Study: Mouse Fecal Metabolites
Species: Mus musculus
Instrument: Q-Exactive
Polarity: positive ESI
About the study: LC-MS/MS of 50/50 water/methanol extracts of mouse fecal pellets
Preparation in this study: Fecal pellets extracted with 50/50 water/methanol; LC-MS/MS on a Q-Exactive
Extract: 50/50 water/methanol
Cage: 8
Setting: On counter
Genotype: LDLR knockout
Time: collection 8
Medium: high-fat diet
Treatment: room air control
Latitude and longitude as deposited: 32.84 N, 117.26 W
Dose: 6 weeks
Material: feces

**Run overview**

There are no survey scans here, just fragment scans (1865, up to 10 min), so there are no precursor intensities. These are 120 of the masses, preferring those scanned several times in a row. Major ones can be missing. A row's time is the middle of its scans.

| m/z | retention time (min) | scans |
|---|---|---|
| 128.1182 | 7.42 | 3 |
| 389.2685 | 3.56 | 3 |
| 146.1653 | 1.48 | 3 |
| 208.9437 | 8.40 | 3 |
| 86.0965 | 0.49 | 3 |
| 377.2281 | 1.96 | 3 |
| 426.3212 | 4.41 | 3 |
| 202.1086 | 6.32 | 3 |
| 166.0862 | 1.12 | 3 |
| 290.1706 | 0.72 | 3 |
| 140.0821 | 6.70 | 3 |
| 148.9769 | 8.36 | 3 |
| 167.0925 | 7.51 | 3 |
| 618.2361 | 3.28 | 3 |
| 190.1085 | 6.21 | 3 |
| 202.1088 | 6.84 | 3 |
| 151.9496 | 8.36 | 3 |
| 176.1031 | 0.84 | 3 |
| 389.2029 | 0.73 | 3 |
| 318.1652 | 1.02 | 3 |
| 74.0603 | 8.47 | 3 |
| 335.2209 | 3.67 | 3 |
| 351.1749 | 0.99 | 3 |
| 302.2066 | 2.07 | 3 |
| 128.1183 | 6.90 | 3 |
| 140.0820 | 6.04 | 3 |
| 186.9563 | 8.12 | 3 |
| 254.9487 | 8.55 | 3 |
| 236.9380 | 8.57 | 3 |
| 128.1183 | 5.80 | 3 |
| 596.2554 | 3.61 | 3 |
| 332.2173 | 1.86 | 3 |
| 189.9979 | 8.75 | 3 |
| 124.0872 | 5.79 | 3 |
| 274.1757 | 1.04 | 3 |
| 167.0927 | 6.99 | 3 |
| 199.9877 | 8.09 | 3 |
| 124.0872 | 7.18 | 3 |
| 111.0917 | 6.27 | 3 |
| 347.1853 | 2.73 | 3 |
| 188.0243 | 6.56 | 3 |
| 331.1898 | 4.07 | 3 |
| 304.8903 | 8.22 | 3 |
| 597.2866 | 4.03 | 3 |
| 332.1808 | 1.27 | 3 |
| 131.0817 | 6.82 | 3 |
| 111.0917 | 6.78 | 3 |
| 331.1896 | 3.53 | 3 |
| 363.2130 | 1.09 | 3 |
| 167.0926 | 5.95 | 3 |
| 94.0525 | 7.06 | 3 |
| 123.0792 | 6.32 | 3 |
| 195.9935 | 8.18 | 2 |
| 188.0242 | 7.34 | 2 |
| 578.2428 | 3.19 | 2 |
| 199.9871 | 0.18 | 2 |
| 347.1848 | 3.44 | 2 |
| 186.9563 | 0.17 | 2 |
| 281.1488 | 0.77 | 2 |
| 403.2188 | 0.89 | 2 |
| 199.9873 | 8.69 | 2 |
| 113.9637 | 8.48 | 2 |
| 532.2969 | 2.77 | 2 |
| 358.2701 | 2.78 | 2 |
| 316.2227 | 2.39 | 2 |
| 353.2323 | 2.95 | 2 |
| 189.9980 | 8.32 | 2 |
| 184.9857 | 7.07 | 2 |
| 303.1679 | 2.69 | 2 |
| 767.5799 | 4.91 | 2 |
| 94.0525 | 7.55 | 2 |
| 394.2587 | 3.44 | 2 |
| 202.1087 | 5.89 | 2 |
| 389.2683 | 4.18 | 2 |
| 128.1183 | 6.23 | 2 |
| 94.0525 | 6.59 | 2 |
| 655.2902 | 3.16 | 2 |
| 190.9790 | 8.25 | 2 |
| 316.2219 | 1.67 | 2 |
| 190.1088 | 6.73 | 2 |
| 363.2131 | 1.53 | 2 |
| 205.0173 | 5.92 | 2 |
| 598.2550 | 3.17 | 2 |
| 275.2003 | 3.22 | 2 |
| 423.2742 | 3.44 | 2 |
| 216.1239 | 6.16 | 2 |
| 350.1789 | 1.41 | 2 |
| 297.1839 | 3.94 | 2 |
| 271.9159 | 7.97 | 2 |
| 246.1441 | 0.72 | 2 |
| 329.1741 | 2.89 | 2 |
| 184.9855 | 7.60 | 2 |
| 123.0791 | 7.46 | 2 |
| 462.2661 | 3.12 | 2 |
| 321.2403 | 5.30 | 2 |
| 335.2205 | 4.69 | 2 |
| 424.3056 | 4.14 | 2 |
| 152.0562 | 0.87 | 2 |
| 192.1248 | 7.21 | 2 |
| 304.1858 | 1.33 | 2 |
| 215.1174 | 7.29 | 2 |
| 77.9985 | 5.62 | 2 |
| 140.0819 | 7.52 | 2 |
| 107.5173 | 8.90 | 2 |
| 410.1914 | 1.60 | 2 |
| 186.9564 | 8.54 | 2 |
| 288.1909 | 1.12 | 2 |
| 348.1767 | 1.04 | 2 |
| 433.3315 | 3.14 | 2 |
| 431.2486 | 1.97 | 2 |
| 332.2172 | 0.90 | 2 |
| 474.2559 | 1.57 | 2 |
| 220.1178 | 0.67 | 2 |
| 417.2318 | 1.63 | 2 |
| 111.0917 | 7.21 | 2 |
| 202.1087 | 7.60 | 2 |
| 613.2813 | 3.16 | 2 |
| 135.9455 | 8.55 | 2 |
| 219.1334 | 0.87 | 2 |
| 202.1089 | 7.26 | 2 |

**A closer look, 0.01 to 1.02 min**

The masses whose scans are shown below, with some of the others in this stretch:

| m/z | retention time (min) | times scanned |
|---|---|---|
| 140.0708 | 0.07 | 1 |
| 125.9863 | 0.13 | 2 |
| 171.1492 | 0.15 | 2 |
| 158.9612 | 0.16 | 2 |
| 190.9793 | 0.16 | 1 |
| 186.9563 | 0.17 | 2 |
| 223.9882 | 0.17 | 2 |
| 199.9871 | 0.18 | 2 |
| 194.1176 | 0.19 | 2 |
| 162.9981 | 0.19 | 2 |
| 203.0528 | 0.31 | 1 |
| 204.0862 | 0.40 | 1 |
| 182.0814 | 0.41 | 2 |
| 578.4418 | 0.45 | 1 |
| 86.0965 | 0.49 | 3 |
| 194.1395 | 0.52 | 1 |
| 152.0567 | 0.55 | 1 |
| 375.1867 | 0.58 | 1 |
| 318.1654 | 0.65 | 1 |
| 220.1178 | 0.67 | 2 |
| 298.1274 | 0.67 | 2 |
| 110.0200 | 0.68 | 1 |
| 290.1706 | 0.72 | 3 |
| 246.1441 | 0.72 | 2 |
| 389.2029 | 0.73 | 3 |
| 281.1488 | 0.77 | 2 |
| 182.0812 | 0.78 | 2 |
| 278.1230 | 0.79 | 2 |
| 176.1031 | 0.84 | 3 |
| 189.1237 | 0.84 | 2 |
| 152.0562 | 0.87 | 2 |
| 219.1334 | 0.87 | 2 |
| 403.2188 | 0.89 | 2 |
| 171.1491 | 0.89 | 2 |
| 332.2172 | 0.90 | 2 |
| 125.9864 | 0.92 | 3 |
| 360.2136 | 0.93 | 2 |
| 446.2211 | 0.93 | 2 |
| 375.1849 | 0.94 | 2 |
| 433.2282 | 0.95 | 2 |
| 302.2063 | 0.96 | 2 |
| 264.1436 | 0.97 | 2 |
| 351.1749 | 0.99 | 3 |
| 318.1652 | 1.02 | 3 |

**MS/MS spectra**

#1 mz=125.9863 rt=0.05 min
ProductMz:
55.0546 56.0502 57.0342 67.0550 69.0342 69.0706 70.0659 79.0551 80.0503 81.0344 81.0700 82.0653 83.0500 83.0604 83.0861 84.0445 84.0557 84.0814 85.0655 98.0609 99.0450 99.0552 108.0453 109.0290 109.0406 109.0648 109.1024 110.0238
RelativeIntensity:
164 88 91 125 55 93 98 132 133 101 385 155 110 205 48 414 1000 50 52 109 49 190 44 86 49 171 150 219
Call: Reads as inorganic or metal-containing ion. This scan alone may not settle the call.

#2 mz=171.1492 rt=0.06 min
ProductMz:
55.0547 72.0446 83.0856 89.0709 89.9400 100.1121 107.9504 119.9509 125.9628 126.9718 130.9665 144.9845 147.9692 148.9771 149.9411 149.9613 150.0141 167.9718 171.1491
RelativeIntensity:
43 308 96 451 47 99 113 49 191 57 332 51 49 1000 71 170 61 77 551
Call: Peaks explained: 100.1121 C6H14N+, 89.0709 C3H9N2O+, 83.0856 C6H11+, 72.0446 C3H6NO+, 55.0547 C4H7+. Best ion formula, uncertain: C9H19N2O+. Much of the strong signal is not assigned to this ion.

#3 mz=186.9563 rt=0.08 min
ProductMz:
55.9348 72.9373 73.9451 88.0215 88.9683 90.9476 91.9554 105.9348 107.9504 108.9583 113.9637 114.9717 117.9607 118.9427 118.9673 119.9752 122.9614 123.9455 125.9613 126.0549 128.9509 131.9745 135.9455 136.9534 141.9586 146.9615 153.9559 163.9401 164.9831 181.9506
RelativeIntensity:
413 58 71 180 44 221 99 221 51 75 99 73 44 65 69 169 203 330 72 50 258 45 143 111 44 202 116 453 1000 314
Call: Reads as inorganic or metal-containing ion.

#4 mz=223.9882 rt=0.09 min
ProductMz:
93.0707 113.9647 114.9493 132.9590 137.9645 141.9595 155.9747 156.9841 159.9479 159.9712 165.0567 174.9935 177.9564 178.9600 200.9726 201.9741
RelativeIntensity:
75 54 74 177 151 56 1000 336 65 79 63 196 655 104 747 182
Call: Reads as inorganic or metal-containing ion.

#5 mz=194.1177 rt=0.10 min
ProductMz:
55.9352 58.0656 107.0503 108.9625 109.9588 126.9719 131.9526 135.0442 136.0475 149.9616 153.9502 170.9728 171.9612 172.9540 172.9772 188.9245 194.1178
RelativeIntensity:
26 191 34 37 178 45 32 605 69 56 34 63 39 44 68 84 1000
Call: Losses from the precursor: C3H9N to 135.0442. Peaks explained: 135.0442 C8H7O2+, 58.0656 C3H8N+. Best ion formula, uncertain: C11H16NO2+.
Structure candidates for C11H16NO2 [M]+, most likely first:
  (4-carboxyphenyl)methyl-trimethylazanium, C[N+](C)(C)Cc1ccc(C(=O)O)cc1: 0.26
  (3-carboxyphenyl)methyl-trimethylazanium, C[N+](C)(C)Cc1cccc(C(=O)O)c1: 0.03
  something else: 0.71

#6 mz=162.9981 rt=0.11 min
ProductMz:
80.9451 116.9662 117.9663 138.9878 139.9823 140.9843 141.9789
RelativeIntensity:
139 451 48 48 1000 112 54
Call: Reads as inorganic or metal-containing ion.

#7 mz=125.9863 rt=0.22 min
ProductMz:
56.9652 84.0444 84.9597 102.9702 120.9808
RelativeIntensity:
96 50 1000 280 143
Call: Probably not a sample metabolite as such: calcium adduct ion, CaC3H4NO2+.

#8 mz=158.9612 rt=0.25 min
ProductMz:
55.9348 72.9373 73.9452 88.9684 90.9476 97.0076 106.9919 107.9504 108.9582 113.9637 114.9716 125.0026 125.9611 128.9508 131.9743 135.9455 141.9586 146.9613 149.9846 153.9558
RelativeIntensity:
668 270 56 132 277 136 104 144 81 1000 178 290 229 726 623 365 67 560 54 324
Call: Reads as inorganic or metal-containing ion.

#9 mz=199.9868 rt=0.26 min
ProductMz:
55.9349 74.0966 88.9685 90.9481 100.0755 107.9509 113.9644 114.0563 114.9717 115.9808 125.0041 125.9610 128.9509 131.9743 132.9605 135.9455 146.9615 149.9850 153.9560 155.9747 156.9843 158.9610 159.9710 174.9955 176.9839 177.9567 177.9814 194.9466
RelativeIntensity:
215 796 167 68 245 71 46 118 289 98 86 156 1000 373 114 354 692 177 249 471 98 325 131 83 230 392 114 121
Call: Reads as inorganic or metal-containing ion.

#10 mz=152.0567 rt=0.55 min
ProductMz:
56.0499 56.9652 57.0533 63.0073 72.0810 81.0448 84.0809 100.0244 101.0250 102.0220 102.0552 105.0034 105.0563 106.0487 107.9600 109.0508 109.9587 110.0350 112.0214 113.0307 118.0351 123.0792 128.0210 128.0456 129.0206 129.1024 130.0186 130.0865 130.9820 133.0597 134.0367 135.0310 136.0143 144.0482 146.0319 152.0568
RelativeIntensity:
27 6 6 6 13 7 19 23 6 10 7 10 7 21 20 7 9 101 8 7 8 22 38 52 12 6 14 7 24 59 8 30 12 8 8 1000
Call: Losses from the precursor: NH3 to 135.0310. Peaks explained: 135.0310 C5H3N4O+, 110.0350 C4H4N3O+, 56.0499 C3H6N+. The ion is C5H6N5O+.

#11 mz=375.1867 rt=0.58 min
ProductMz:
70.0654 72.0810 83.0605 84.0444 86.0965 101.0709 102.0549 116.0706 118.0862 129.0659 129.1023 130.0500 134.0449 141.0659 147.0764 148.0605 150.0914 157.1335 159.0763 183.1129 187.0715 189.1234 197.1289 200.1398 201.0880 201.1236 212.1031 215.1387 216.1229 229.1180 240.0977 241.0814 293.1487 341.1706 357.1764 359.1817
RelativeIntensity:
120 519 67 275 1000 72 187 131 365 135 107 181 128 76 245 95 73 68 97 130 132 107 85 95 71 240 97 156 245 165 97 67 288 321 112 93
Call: Losses from the precursor: H2O to 357.1764. Fragments: 86.0965 C5H12N+, 72.0810 C4H10N+. Best ion formula, uncertain: C15H27N4O7+.

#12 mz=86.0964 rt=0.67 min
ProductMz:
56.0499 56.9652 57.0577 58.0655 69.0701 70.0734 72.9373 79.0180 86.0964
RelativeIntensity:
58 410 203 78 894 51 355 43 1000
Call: Losses from the precursor: NH3 to 69.0701. Assigned product ions: 69.0701 C5H9+, 58.0655 C3H8N+, 56.0499 C3H6N+. Likely formula C5H11N ([M+H]+, ion C5H12N+).
Structure candidates for C5H11N [M+H]+, most likely first:
  Piperidine, C1CCNCC1: 0.08
  pentan-2-imine, CCCC(C)=N: 0.07
  something else: 0.85

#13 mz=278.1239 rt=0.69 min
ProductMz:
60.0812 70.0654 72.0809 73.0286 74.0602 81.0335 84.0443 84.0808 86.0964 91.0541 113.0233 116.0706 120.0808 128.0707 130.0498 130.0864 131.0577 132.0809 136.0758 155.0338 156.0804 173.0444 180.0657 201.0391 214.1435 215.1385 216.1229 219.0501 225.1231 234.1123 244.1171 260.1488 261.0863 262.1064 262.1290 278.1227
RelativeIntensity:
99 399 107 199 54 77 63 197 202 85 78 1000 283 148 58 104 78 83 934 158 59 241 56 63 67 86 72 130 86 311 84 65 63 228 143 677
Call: Losses from the precursor: C3H9N to 219.0501, C6H10O5 to 116.0706. Assigned ions: 136.0758 C8H10NO+, 116.0706 C5H10NO2+. Best ion formula, uncertain: C11H20NO7+.

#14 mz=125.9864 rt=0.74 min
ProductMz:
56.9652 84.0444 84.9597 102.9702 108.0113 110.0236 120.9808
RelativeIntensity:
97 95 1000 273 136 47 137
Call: Probably not a sample metabolite as such: calcium adduct ion, CaC3H4NO2+.

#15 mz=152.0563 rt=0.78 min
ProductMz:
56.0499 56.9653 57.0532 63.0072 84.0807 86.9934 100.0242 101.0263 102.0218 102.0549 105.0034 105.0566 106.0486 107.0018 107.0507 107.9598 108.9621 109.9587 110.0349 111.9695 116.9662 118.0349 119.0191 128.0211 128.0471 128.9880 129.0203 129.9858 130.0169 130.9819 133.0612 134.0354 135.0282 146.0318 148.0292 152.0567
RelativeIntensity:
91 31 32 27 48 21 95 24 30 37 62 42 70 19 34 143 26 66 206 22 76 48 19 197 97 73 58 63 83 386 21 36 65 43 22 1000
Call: Peaks explained: 110.0349 C4H4N3O+, 56.0499 C3H6N+. The ion is C5H6N5O+.

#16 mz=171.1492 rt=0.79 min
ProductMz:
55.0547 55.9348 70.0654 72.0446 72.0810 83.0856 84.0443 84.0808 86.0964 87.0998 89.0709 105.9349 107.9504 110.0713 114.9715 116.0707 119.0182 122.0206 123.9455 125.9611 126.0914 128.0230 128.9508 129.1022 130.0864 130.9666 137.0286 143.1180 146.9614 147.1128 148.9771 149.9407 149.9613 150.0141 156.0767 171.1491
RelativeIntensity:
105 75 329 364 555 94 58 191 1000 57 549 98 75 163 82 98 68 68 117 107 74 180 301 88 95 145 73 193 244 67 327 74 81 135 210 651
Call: Losses from the precursor: C2H4 to 143.1180. Peaks explained: 89.0709 C3H9N2O+, 86.0964 C5H12N+, 72.0810 C4H10N+. Likely formula C9H18N2O ([M+H]+, ion C9H19N2O+).
Structure candidates for C9H18N2O [M+H]+, most likely first:
  CC(C)C(N)C(=O)N1CCCC1: 0.09
  CCCN(CCC#N)CCCO (in silico): 0.04
  something else: 0.87

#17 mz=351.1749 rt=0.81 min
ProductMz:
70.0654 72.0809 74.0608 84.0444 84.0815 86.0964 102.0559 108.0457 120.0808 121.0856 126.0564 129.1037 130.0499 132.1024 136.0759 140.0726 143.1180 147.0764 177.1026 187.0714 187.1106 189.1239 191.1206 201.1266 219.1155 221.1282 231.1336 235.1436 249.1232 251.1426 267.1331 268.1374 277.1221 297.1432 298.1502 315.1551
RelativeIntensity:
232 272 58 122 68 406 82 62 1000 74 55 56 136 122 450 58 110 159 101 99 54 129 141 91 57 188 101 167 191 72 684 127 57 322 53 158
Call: Losses from the precursor: 2 H2O to 315.1551, 3 H2O to 297.1432, C6H10O5 to 189.1239. Peaks explained: 297.1432 C14H21N2O5+, 267.1331 C13H19N2O4+, 136.0759 C8H10NO+, 120.0808 C8H10N+, 86.0964 C5H12N+, 72.0809 C4H10N+. Likely formula C14H26N2O8 ([M+H]+, ion C14H27N2O8+).

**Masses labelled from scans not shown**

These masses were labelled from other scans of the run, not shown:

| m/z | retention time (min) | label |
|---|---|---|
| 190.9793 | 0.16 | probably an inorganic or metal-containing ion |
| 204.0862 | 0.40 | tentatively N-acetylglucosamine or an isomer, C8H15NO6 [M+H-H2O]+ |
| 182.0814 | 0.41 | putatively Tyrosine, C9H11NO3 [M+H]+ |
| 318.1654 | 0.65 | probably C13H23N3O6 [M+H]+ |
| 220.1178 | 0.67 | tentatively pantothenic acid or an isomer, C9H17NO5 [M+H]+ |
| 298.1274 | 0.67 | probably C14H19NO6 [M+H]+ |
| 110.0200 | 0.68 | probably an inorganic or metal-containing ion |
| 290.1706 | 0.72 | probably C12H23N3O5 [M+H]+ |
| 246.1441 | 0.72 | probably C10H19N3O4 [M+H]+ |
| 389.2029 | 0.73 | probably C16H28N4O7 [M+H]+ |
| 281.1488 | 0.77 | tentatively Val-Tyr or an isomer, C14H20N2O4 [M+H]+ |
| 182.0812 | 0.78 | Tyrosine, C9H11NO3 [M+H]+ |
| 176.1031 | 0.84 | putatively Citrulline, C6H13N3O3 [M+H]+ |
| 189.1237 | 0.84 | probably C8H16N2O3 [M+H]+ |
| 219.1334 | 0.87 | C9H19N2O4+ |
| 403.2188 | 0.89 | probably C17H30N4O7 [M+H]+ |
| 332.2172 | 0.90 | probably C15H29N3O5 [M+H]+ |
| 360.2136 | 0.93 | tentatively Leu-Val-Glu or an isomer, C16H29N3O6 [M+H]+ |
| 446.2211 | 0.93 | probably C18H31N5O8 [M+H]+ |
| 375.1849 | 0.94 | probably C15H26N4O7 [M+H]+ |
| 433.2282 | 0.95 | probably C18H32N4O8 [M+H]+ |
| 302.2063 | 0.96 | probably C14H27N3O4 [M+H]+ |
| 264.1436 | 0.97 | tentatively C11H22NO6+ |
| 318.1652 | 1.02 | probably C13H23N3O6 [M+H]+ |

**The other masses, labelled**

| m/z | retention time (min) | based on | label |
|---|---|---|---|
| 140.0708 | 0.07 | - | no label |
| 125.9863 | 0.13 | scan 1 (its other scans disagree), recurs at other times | probably an inorganic or metal-containing ion (perhaps background, or a peak's tail) |
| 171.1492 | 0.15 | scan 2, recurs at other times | tentatively C9H19N2O+ (the spectrum may be mixed) (perhaps background, or a peak's tail) |
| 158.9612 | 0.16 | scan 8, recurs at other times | probably an inorganic or metal-containing ion (perhaps background, or a peak's tail) |
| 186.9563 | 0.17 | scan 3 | probably an inorganic or metal-containing ion |
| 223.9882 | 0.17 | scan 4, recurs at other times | probably an inorganic or metal-containing ion (perhaps background, or a peak's tail) |
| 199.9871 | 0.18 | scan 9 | probably an inorganic or metal-containing ion |
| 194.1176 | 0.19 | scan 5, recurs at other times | tentatively C11H16NO2+ (perhaps background, or a peak's tail) |
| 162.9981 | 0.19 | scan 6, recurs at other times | probably an inorganic or metal-containing ion (perhaps background, or a peak's tail) |
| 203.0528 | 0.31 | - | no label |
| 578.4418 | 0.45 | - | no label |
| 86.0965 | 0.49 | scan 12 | probably C5H11N [M+H]+ |
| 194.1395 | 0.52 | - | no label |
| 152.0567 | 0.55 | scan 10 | probably C5H6N5O+ |
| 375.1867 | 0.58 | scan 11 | tentatively C15H27N4O7+ |
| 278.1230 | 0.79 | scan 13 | tentatively C11H20NO7+ |
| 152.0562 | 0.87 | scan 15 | probably C5H6N5O+ |
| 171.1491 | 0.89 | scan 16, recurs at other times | probably C9H18N2O [M+H]+ (perhaps background, or a peak's tail) |
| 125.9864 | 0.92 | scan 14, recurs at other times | probably a calcium adduct ion (perhaps background, or a peak's tail) |
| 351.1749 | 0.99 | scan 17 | probably C14H26N2O8 [M+H]+ |